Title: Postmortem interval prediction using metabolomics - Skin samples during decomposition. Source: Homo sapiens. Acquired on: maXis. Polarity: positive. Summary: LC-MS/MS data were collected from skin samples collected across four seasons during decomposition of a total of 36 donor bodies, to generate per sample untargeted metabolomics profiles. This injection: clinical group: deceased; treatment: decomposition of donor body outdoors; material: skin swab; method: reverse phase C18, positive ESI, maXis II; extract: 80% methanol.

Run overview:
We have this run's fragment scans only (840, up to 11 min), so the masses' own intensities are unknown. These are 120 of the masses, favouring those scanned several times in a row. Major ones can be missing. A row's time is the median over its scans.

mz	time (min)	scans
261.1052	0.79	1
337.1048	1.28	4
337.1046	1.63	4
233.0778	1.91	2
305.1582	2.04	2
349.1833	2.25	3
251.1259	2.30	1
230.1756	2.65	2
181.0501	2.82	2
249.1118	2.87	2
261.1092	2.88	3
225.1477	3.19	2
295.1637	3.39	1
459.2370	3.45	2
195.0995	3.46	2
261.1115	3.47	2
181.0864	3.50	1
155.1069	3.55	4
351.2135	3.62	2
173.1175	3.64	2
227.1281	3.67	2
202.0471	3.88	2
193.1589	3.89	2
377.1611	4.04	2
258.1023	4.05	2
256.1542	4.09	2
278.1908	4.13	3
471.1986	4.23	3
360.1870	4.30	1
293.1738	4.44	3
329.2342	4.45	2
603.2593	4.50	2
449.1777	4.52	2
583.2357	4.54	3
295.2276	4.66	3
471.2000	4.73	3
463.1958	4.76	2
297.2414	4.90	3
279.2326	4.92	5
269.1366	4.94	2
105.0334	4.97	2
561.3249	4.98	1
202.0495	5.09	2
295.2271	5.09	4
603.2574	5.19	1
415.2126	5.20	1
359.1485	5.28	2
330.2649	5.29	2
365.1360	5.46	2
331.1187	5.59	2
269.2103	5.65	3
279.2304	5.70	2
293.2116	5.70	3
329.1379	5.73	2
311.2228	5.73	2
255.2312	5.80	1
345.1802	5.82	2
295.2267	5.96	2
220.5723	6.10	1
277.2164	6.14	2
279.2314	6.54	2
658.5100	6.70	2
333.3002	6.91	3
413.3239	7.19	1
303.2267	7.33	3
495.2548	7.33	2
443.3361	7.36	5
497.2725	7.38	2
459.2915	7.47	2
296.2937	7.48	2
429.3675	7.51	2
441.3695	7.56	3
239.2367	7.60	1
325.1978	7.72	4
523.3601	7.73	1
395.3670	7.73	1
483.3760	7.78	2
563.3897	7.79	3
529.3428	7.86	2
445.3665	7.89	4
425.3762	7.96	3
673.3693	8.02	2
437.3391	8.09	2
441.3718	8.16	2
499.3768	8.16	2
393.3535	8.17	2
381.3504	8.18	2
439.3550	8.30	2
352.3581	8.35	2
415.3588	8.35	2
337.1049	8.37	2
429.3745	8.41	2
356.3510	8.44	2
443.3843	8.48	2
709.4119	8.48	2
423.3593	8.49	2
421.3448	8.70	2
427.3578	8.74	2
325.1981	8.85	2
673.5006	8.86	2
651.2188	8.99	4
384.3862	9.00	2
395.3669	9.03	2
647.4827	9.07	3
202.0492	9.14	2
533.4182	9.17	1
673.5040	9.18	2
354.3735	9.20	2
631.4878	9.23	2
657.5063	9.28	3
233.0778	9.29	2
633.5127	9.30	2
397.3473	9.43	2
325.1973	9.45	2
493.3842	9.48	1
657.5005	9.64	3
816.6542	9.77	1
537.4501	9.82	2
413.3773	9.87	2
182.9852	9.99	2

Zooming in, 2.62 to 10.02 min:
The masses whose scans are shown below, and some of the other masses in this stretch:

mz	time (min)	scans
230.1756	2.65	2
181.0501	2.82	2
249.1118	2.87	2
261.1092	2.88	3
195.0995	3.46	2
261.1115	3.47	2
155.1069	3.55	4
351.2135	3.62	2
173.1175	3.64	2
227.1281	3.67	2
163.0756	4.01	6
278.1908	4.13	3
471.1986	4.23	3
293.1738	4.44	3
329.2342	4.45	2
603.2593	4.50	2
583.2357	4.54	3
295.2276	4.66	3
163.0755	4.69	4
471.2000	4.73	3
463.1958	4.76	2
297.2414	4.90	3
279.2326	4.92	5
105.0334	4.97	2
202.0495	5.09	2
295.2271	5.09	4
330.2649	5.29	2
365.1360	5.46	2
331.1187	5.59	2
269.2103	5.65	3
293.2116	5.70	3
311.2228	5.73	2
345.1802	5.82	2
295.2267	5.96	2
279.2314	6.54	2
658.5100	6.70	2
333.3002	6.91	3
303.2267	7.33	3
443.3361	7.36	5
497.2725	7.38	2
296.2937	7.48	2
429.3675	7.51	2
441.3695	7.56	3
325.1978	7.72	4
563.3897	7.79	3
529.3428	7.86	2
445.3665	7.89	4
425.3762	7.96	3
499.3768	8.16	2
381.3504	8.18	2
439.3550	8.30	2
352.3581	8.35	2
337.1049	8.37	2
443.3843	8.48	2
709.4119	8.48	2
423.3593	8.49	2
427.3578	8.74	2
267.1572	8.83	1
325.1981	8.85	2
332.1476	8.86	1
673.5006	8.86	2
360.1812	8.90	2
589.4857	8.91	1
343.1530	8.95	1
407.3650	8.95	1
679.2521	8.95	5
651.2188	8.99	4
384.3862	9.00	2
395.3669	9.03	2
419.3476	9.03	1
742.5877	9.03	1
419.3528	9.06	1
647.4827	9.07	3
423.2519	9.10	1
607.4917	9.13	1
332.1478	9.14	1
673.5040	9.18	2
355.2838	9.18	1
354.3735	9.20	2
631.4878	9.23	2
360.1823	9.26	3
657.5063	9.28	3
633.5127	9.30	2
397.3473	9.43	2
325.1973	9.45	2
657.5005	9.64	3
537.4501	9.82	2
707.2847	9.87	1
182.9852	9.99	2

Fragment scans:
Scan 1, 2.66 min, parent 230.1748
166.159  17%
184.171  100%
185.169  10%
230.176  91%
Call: C12H24NO3+; most likely C12H23NO3 as [M+H]+. No structure assigned. Class: Carboxylic acids and derivatives.
Peaks: 230.176 precursor; 184.171 C11H22NO+ (loss of CH2O2); 166.159 C11H20N+ (loss of CH2O2 + H2O)

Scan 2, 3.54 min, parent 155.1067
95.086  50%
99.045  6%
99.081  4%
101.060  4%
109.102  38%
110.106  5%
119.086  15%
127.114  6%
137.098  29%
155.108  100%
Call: Composition C9H15O2+; not identified further.
Peaks: 155.108 precursor; 137.098 C9H13O+ (loss of H2O); 119.086 C9H11+ (loss of 2 H2O); 109.102 C8H13+ (loss of CH2O2); 101.060 C5H9O2+ (loss of C4H6); 99.081 C6H11O+ (loss of C3H4O); 99.045 C5H7O2+ (loss of C4H8); 95.086 C7H11+ (loss of C2H4O2)

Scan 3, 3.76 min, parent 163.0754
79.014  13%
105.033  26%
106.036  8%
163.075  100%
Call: C10H11O2+; most likely C10H10O2 as [M+H]+. No structure assigned.
Possible structures for C10H10O2 [M+H]+ (probability): 16% Benzoylacetone, CC(=O)CC(=O)c1ccccc1; 11% Allyl benzoate, C=CCOC(=O)c1ccccc1; 7% C=C(C=O)C1C=CC(C=O)=CC1 (in silico); 66% none of these
Peaks: 163.075 precursor; 105.033 C7H5O+ (loss of C3H6O)

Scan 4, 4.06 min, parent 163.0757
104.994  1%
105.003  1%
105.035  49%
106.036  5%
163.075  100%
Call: Composition C10H11O2+; not identified further.
Possible structures (probability): 38% Allyl benzoate, C=CCOC(=O)c1ccccc1 as [M+H]+; 11% Benzoylacetone, CC(=O)CC(=O)c1ccccc1 as [M+H]+; 6% 3-hydroxypropyl benzoate, O=C(OCCCO)c1ccccc1 as [M+H-H2O]+; 45% none of these
Peaks: 163.075 precursor; 105.035 C7H5O+ (loss of C3H6O)

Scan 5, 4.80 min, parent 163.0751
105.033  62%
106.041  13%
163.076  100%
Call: Composition C10H11O2+; not identified further.
Possible structures for C10H10O2 [M+H]+ (probability): 28% Benzoylacetone, CC(=O)CC(=O)c1ccccc1; 18% Allyl benzoate, C=CCOC(=O)c1ccccc1; 54% none of these
Peaks: 163.076 precursor; 105.033 C7H5O+ (loss of C3H6O)

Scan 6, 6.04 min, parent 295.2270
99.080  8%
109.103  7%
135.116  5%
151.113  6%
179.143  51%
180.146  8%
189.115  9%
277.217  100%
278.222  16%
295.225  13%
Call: Level 3: C18H30O3 | [M+H]+ | FA 18:3;O or isomer. Class: fatty acid.
Peaks: 295.225 precursor; 277.217 C18H29O2+ (loss of H2O); 179.143 C12H19O+; 151.113 C10H15O+; 135.116 C10H15+; 99.080 C6H11O+

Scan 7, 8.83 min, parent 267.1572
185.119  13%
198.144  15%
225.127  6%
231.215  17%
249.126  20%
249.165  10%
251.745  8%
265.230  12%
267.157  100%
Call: Ion formula probably C15H23O4+. This scan alone may not settle the call.

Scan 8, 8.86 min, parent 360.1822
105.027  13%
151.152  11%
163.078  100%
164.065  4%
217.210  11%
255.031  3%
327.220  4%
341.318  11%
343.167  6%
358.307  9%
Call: Composition C20H26NO5+; not identified further. This scan alone may not settle the call. Some main peaks are unassigned, so the spectrum may be mixed.

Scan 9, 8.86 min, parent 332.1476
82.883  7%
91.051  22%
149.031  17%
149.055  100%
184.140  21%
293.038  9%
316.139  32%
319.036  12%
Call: Ion formula probably C18H22NO5+. This scan alone may not settle the call. Some main peaks are unassigned, so the spectrum may be mixed.

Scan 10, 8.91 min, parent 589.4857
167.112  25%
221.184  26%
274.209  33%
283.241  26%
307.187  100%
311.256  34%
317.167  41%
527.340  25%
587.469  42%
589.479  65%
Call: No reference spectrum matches. Formula: undetermined.

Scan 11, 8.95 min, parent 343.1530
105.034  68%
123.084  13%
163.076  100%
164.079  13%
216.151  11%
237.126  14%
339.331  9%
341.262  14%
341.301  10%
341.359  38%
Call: [M+H]+ of C20H22O5; best candidate, uncertain: Di(propylene glycol) dibenzoate, CC(COCC(C)OC(=O)c1ccccc1)OC(=O)c1ccccc1.
Possible structures for C20H22O5 [M+H]+ (probability): 57% Di(propylene glycol) dibenzoate, CC(COCC(C)OC(=O)c1ccccc1)OC(=O)c1ccccc1; 23% 2-(2-benzoyloxypropoxy)propyl benzoate, CC(COC(=O)c1ccccc1)OCC(C)OC(=O)c1ccccc1; 12% 3-(3-benzoyloxypropoxy)propyl benzoate, O=C(OCCCOCCCOC(=O)c1ccccc1)c1ccccc1; 4% 3-(2-benzoyloxypropoxy)propyl benzoate, CC(COCCCOC(=O)c1ccccc1)OC(=O)c1ccccc1; 4% none of these
Peaks: 237.126 C17H17O+; 163.076 C10H11O2+; 105.034 C7H5O+

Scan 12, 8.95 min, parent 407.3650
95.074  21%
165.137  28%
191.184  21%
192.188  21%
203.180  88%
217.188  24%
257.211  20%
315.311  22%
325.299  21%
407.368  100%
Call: Ion formula probably C30H47+. This scan alone may not settle the call. Some main peaks are unassigned, so the spectrum may be mixed.

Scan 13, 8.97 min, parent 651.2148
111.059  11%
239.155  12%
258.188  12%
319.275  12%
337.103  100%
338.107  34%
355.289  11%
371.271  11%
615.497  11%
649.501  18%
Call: Composition C36H36NaO10+; not identified further. This scan alone may not settle the call.

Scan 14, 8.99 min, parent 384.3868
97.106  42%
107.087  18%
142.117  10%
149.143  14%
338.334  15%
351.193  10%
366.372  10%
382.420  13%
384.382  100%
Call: Ion formula probably C24H50NO2+. This scan alone may not settle the call.

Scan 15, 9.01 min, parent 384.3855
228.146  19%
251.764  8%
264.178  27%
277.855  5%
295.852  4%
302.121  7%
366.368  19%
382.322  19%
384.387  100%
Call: Ion formula probably C24H50NO2+. This scan alone may not settle the call.

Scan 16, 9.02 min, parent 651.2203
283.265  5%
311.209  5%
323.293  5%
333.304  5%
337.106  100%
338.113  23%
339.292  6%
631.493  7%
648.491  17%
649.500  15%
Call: Composition C36H36NaO10+; not identified further. This scan alone may not settle the call.

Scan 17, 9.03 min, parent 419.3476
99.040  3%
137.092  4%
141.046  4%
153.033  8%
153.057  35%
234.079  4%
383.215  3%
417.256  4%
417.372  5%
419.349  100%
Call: Ion formula probably C27H47O3+. This scan alone may not settle the call.

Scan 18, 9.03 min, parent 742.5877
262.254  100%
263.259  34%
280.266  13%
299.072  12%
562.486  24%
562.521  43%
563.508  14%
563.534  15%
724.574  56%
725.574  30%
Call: Tentatively the lipid HexCer 36:2;O3 (C42H79NO9, [M+H]+).
Peaks: 724.574 C42H78NO8+ (loss of H2O); 563.534 C37H71O3+; 563.508 C36H67O4+; 562.521 C36H68NO3+; 562.486 C35H64NO4+; 280.266 C18H34NO+; 262.254 C18H32N+

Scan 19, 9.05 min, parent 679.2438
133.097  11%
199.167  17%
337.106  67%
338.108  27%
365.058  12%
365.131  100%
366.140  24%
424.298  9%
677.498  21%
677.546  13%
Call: Ion formula probably C35H35N8O5S+.
Possible structures for C35H34N8O5S [M+H]+ (probability): 20% [C-]#[N+]C(=Cc1cc2c(s1)-c1ccc(N(C)CCOC(=O)NCc3ccc(COc4nc(N)nc5nc[nH]c45)cc3)cc1C2(C)C)C(=O)OC; 12% COC(=O)C(C#N)=Cc1cc2c(s1)-c1ccc(N(C)CCOC(=O)NCc3ccc(COc4nc(N)nc5nc[nH]c45)cc3)cc1C2(C)C; 68% none of these
Peaks: 133.097 C5H13N2O2+

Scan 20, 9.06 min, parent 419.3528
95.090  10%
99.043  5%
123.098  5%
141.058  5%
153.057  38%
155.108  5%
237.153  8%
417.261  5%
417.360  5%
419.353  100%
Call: Ion formula probably C27H47O3+. This scan alone may not settle the call.

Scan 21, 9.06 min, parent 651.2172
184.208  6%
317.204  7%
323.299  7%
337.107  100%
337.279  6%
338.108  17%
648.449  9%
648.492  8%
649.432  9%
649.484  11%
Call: Composition C36H36NaO10+; not identified further. This scan alone may not settle the call.

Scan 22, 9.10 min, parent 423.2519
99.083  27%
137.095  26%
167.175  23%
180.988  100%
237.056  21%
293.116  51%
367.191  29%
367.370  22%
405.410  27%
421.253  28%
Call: Ion formula probably C20H40O7P+. This scan alone may not settle the call.

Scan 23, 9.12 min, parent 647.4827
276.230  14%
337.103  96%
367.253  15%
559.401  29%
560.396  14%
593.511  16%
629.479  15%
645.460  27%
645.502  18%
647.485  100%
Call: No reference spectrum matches. Formula: undetermined. Mass differences fit H2O to 629.479.

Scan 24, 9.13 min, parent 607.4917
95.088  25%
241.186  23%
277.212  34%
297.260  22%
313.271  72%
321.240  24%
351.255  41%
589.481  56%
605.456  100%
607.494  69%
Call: Ion formula probably C37H67O6+. Some main peaks are unassigned, so the spectrum may be mixed.

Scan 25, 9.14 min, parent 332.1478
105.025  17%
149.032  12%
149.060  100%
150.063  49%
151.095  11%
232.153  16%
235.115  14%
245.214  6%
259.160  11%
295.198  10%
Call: C18H22NO5+; most likely C18H18O5 as [M+NH4]+. No structure assigned. This scan alone may not settle the call.
Possible structures for C18H18O5 [M+NH4]+ (probability): 32% Diethylene glycol dibenzoate, O=C(OCCOCCOC(=O)c1ccccc1)c1ccccc1; 68% none of these
Peaks: 151.095 C6H15O4+; 149.060 C9H9O2+

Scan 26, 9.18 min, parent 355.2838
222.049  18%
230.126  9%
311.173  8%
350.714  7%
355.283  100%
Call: Ion formula probably C21H39O4+. This scan alone may not settle the call.

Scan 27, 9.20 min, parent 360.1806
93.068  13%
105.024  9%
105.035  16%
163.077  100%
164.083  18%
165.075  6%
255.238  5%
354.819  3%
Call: [M+NH4]+ of C20H22O5; best candidate, uncertain: Di(propylene glycol) dibenzoate, CC(COCC(C)OC(=O)c1ccccc1)OC(=O)c1ccccc1. Class: Benzene and substituted derivatives.
Possible structures for C20H22O5 [M+NH4]+ (probability): 61% Di(propylene glycol) dibenzoate, CC(COCC(C)OC(=O)c1ccccc1)OC(=O)c1ccccc1; 14% 2-(2-benzoyloxypropoxy)propyl benzoate, CC(COC(=O)c1ccccc1)OCC(C)OC(=O)c1ccccc1; 6% 2-(1-benzoyloxypropan-2-yloxy)propyl benzoate, CC(COC(=O)c1ccccc1)OC(C)COC(=O)c1ccccc1; 4% 3-(3-benzoyloxypropoxy)propyl benzoate, O=C(OCCCOCCCOC(=O)c1ccccc1)c1ccccc1; 15% none of these
Peaks: 165.075 C6H13O5+; 163.077 C10H11O2+; 105.035 C7H5O+

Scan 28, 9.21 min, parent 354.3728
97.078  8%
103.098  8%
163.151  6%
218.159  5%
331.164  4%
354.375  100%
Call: Ion formula probably C23H48NO+. This scan alone may not settle the call.

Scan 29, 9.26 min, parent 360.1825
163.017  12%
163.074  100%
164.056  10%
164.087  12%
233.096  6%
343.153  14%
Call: Tentatively Di(propylene glycol) dibenzoate, CC(COCC(C)OC(=O)c1ccccc1)OC(=O)c1ccccc1 or a related isomer (C20H22O5, [M+NH4]+). This scan alone may not settle the call.
Possible structures for C20H22O5 [M+NH4]+ (probability): 23% Di(propylene glycol) dibenzoate, CC(COCC(C)OC(=O)c1ccccc1)OC(=O)c1ccccc1; 8% 2-(2-benzoyloxypropoxy)propyl benzoate, CC(COC(=O)c1ccccc1)OCC(C)OC(=O)c1ccccc1; 7% 2-(1-benzoyloxypropan-2-yloxy)propyl benzoate, CC(COC(=O)c1ccccc1)OC(C)COC(=O)c1ccccc1; 6% 3-(3-benzoyloxypropoxy)propyl benzoate, O=C(OCCCOCCCOC(=O)c1ccccc1)c1ccccc1; 56% none of these
Peaks: 343.153 C20H23O5+ (loss of NH3); 233.096 C17H13O+; 164.056 C5H10NO5+; 163.074 C10H11O2+

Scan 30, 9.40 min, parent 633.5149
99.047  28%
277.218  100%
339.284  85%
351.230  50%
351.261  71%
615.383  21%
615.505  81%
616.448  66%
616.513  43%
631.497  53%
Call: Ion formula probably C39H69O6+. This scan alone may not settle the call. Some main peaks are unassigned, so the spectrum may be mixed.

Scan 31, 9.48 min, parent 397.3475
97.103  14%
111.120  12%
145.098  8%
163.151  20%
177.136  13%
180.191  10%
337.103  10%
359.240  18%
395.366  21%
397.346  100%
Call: Ion formula probably C28H45O+. This scan alone may not settle the call.

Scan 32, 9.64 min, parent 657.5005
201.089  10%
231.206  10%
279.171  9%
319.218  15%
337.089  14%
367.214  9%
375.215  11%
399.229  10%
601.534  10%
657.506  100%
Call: Ion formula probably C39H70NaO6+. This ion alone may not settle the call.

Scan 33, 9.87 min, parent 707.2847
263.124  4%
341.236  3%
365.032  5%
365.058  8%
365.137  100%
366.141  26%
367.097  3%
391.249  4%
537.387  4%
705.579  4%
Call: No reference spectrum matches. Formula: undetermined.

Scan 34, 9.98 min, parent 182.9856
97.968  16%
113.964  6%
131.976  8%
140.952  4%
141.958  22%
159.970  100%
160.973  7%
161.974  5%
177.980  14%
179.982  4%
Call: Reads as inorganic or metal-containing ion.

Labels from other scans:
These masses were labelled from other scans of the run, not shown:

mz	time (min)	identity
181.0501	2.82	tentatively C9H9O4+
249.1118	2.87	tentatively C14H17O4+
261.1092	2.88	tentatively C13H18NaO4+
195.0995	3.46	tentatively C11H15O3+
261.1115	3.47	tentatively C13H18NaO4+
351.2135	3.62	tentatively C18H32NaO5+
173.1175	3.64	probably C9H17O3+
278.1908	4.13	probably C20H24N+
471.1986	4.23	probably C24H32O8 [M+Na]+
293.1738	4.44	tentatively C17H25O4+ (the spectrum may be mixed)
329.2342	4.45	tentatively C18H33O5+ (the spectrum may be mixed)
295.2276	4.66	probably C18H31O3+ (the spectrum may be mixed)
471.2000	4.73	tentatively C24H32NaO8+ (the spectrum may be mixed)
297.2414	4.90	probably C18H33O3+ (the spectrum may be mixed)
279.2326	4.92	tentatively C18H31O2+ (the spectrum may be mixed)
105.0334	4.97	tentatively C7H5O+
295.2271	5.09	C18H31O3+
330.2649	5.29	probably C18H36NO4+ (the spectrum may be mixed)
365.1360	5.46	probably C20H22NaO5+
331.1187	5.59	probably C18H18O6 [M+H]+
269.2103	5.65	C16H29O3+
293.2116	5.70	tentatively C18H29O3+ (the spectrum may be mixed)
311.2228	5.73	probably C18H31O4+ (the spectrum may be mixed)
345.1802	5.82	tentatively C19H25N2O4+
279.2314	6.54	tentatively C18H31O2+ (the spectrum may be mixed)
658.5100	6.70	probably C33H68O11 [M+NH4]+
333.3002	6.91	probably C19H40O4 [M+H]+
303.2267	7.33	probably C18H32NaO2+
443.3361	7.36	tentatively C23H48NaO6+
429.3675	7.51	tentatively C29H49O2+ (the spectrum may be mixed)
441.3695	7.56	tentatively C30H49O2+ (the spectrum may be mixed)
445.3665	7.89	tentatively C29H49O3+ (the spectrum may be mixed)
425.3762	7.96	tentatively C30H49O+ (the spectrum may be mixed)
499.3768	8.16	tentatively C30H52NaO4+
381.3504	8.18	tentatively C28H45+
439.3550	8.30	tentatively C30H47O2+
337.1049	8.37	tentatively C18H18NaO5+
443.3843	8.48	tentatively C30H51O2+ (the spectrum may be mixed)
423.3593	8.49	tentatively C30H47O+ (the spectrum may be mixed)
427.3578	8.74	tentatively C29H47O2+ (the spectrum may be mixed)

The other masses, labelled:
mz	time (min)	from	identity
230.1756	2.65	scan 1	probably C12H23NO3 [M+H]+
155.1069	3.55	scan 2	C9H15O2+
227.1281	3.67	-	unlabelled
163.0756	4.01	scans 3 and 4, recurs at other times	probably C10H10O2 [M+H]+ (perhaps background, or a peak's tail)
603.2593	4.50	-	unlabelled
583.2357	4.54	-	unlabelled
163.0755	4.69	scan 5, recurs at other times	C10H11O2+ (perhaps background, or a peak's tail)
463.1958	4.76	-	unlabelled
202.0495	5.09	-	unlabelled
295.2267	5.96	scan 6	tentatively FA 18:3;O or an isomer, C18H30O3 [M+H]+
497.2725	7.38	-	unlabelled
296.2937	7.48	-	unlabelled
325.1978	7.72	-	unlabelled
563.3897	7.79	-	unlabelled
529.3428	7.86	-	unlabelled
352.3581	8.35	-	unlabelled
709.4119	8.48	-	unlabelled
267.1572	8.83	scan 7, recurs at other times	tentatively C15H23O4+ (perhaps background, or a peak's tail)
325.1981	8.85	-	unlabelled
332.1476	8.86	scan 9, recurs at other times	tentatively C18H22NO5+ (the spectrum may be mixed) (perhaps background, or a peak's tail)
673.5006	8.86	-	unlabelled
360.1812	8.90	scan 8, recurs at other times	probably C20H26NO5+ (the spectrum may be mixed) (perhaps background, or a peak's tail)
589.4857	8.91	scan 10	unlabelled
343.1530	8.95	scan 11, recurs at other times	tentatively Di(propylene glycol) dibenzoate, C20H22O5 [M+H]+, usually a lab contaminant (perhaps background, or a peak's tail)
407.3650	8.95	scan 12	tentatively C30H47+ (the spectrum may be mixed)
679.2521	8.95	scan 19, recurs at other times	tentatively C35H35N8O5S+ (perhaps background, or a peak's tail)
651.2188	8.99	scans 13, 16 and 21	probably C36H36NaO10+
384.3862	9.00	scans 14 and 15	tentatively C24H50NO2+
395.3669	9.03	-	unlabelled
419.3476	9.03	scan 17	tentatively C27H47O3+
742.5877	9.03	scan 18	tentatively HexCer 36:2;O3, C42H79NO9 [M+H]+
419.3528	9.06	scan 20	tentatively C27H47O3+
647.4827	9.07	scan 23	unlabelled
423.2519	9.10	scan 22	tentatively C20H40O7P+
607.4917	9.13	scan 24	tentatively C37H67O6+ (the spectrum may be mixed)
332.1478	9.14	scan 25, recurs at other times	probably C18H18O5 [M+NH4]+ (perhaps background, or a peak's tail)
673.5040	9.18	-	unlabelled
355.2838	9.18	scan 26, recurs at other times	tentatively C21H39O4+ (perhaps background, or a peak's tail)
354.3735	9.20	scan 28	tentatively C23H48NO+
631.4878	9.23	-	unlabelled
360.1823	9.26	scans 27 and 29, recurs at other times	tentatively Di(propylene glycol) dibenzoate, C20H22O5 [M+NH4]+, usually a lab contaminant (perhaps background, or a peak's tail)
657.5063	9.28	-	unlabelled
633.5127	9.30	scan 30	tentatively C39H69O6+ (the spectrum may be mixed)
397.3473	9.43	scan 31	tentatively C28H45O+
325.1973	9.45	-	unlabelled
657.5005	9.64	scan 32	tentatively C39H70NaO6+
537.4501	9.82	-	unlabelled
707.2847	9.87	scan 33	unlabelled
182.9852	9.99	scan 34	probably an inorganic or metal-containing ion